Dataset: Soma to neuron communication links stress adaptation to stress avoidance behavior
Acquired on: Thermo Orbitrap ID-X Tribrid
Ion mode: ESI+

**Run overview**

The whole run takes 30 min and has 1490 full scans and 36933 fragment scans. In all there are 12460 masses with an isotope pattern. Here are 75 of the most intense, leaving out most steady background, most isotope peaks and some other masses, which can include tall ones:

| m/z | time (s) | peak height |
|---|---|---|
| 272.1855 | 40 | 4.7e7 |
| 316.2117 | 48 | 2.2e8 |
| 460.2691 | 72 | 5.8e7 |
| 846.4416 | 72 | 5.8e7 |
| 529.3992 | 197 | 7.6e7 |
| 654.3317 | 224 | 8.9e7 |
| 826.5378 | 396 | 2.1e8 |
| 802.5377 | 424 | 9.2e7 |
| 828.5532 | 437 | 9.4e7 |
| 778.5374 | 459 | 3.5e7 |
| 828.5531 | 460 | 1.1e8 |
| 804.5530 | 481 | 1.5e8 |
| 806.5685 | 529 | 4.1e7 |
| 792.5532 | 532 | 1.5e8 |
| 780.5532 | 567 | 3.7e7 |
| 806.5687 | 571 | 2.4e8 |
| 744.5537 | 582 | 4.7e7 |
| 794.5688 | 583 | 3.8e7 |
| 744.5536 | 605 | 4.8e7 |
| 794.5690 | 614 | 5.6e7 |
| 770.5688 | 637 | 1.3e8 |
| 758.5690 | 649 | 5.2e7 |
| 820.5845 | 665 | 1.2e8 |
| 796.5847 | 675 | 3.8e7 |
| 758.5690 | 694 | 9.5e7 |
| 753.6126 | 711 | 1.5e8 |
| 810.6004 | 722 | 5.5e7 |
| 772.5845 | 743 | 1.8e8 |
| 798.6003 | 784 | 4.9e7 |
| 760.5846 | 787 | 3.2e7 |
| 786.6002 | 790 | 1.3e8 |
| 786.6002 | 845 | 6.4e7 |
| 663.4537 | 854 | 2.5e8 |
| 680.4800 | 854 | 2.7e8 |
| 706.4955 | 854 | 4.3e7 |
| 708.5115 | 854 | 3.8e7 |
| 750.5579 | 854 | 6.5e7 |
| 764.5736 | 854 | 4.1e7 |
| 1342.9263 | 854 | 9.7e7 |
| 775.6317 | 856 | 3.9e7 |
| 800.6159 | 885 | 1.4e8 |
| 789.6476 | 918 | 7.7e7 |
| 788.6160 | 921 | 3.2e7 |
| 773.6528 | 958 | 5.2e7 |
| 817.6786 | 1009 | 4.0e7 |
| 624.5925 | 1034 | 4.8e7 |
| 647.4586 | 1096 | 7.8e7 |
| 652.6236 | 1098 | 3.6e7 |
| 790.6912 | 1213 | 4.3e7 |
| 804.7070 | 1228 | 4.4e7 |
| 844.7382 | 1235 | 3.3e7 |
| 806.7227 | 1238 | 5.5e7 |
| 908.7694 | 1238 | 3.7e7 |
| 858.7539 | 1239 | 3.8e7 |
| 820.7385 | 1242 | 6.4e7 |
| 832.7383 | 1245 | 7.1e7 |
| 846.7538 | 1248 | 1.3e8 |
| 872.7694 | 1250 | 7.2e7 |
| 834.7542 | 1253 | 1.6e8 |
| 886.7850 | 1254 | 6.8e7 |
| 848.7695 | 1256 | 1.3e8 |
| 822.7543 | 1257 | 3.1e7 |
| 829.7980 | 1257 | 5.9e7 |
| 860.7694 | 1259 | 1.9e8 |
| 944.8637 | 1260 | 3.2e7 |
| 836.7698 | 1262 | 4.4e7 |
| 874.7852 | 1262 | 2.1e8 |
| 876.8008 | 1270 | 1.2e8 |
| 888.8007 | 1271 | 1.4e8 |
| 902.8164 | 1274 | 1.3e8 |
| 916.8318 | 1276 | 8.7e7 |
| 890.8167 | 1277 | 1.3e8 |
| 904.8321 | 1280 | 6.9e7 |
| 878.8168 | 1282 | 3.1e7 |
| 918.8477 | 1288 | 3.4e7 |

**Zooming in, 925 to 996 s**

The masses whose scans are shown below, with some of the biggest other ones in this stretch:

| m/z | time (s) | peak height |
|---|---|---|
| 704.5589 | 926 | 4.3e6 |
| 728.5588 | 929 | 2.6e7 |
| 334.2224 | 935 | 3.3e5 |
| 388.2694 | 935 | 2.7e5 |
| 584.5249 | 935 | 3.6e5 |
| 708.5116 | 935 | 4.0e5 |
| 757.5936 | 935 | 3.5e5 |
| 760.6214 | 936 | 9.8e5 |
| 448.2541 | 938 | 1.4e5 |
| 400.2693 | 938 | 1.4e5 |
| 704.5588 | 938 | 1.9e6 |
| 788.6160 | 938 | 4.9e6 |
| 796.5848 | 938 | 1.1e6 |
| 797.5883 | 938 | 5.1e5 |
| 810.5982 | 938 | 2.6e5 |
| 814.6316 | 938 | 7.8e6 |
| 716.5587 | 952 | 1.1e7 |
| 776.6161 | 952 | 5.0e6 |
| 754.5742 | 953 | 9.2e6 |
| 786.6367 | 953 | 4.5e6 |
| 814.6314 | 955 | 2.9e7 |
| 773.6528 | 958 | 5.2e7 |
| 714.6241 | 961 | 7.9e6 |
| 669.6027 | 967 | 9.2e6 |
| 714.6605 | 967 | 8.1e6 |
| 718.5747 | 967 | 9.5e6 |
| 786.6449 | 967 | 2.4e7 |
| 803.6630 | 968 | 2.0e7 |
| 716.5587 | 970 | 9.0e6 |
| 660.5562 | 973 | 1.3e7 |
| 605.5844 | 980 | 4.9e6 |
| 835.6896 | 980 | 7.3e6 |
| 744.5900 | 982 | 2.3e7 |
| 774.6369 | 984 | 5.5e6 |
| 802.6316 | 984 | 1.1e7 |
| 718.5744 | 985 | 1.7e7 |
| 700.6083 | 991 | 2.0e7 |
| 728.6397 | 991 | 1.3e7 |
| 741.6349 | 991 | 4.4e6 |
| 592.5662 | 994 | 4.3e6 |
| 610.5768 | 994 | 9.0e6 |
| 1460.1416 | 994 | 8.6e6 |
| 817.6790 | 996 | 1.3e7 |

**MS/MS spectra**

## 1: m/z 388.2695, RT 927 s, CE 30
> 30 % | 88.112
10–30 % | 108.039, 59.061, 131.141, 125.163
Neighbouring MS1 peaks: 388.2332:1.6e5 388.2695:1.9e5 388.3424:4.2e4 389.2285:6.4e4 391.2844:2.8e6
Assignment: Ranked ion formulas (unconfirmed): C20H38NO6+, score 0.32. By mass alone: 88.112 C5H14N+, 59.061 C2H7N2+. The spectrum may be mixed.

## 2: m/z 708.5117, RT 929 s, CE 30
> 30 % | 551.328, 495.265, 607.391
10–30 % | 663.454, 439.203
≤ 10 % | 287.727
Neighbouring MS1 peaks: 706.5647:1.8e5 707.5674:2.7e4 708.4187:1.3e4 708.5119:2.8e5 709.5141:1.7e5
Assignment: Ranked ion formulas (unconfirmed): C44H71NO4P+, score 0.20. Neutral losses: C2H7N to 663.454.

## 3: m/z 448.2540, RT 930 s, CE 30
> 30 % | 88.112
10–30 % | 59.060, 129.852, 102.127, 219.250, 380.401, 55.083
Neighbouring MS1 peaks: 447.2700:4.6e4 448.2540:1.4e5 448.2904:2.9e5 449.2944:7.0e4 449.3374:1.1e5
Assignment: By mass alone: 88.112 C5H14N+, 59.060 C2H7N2+. The spectrum may be mixed.

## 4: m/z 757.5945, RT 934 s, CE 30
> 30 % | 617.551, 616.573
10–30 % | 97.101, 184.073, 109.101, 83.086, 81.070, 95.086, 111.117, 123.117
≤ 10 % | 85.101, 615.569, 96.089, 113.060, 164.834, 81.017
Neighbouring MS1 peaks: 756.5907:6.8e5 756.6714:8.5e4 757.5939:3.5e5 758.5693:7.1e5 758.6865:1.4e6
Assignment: Ion formula probably C43H83NO7P+. What was isolated is the M+1 isotope of that ion.

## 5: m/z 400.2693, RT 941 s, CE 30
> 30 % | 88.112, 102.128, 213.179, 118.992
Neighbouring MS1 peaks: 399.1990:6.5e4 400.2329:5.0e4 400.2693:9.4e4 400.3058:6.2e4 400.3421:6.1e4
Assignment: Ion formula probably C21H38NO6+. The spectrum may be mixed.
Annotated peaks: 102.128: C6H16N+ | 88.112: C5H14N+

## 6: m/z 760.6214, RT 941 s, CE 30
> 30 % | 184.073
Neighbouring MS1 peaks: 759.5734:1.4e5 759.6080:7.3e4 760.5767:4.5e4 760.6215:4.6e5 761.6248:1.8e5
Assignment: [M+H]+ of PC O-35:1, C43H86NO7P (rule-based lipid annotation). Only the total of carbons and double bonds is known.
Annotated peaks: 184.073: C5H15NO4P+

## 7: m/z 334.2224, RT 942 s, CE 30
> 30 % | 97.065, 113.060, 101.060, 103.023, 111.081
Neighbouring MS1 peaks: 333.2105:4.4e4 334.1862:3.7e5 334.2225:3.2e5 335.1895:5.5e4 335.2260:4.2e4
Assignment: Composition C16H32NO6+; not identified further.
Annotated peaks: 113.060: C6H9O2+ | 111.081: C7H11O+ | 101.060: C5H9O2+ | 97.065: C6H9O+

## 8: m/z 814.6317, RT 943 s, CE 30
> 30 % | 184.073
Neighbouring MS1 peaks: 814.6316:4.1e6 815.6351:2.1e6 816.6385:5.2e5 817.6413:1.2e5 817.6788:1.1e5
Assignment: Likely formula C46H88NO8P ([M+H]+, ion C46H89NO8P+).
Annotated peaks: 184.073: C5H15NO4P+

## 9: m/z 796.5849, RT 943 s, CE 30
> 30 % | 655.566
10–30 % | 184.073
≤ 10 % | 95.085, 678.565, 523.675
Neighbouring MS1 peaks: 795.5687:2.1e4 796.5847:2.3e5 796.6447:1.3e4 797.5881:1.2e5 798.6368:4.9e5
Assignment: Composition C45H83NO8P+; not identified further.
Annotated peaks: 655.566: C43H75O4+ | 184.073: C5H15NO4P+ | 95.085: C7H11+

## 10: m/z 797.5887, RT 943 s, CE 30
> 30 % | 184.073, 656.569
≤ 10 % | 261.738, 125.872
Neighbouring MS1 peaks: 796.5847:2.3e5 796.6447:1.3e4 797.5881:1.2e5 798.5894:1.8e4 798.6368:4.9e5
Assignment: Composition C45H83NO8P+; not identified further. Class: Glycerophospholipids. What was isolated is the M+1 isotope of that ion.

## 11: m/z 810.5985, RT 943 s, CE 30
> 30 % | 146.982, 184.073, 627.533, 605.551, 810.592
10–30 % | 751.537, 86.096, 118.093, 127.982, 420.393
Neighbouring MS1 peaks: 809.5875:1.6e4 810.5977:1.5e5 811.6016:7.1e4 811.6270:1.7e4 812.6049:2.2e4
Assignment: Composition C44H86NNaO8P+; not identified further. A better scan would help confirm this.
Annotated peaks: 810.592: C44H86NNaO8P+ (precursor) | 627.533: C41H71O4+ | 605.551: C39H73O4+ | 146.982: C2H5NaO4P+ | 86.096: C5H12N+

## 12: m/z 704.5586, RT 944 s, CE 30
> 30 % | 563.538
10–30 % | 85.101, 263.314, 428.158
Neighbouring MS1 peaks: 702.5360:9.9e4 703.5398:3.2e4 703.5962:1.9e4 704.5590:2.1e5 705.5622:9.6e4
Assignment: Ion formula probably C39H79NO7P+. Class: Glycerophospholipids.
Annotated peaks: 563.538: C37H71O3+ | 85.101: C6H13+

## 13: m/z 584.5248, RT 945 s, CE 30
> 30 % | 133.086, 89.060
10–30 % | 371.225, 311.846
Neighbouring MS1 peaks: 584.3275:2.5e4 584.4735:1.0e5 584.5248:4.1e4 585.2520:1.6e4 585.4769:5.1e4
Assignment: Ion formula probably C35H70NO5+. The spectrum may be mixed.

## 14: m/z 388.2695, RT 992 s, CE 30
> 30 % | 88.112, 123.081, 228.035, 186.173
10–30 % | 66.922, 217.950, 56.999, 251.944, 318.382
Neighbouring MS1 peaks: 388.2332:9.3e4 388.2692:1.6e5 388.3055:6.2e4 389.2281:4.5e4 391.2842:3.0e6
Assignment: Ion formula probably C20H38NO6+. Another ion of the same compound would help confirm this. Some main peaks are unassigned, so the spectrum may be mixed. The spectrum may be mixed.

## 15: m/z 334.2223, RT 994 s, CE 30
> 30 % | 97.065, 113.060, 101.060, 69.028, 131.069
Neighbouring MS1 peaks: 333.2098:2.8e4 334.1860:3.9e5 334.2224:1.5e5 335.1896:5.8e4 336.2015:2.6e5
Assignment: Composition C16H32NO6+; not identified further.
Annotated peaks: 113.060: C6H9O2+ | 101.060: C5H9O2+ | 97.065: C6H9O+

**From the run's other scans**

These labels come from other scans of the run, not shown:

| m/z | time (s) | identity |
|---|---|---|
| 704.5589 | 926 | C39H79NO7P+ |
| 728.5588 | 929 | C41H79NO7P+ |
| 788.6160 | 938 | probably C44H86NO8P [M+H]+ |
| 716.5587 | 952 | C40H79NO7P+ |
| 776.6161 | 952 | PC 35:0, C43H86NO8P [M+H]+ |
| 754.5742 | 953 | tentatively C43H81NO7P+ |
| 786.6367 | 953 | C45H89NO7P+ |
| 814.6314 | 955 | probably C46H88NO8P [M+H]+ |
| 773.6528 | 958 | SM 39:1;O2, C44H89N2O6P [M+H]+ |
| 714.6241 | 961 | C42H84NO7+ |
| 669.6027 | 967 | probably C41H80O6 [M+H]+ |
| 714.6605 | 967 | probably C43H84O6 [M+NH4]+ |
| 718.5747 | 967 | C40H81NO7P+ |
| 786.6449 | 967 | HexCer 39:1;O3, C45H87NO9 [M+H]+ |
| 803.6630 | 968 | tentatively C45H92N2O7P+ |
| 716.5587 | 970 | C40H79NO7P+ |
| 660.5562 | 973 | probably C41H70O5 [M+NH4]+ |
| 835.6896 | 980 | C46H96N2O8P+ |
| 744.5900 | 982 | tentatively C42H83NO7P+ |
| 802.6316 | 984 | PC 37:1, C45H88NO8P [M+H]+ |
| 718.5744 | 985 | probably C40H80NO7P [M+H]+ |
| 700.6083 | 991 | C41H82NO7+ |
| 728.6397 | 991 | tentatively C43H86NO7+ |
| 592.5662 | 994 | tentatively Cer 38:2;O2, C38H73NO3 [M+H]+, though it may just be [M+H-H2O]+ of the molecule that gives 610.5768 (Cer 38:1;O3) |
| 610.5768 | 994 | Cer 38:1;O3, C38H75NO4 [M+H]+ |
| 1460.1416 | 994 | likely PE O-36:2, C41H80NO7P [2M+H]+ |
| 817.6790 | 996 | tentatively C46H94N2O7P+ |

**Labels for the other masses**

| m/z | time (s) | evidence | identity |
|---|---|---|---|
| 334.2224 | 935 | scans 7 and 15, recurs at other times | C16H32NO6+ (perhaps background, or a peak's tail) |
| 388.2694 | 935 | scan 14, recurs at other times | tentatively C20H38NO6+ (the spectrum may be mixed) (perhaps background, or a peak's tail) |
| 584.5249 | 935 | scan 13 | tentatively C35H70NO5+ (the spectrum may be mixed) |
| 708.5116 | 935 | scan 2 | unlabelled |
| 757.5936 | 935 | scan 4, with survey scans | probably an isotope peak of 756.5900 |
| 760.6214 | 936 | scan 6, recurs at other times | PC O-35:1, C43H86NO7P [M+H]+ (perhaps background, or a peak's tail) |
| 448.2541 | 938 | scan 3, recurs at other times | unlabelled (perhaps background, or a peak's tail) |
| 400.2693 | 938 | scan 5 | tentatively C21H38NO6+ (the spectrum may be mixed) |
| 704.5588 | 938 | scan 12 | tentatively C39H79NO7P+ |
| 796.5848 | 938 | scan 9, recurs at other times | C45H83NO8P+ (perhaps background, or a peak's tail) |
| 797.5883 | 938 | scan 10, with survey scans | probably an isotope peak of 796.5848 |
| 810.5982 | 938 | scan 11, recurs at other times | probably C44H86NNaO8P+ (perhaps background, or a peak's tail) |
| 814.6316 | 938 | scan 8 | probably C46H88NO8P [M+H]+ |
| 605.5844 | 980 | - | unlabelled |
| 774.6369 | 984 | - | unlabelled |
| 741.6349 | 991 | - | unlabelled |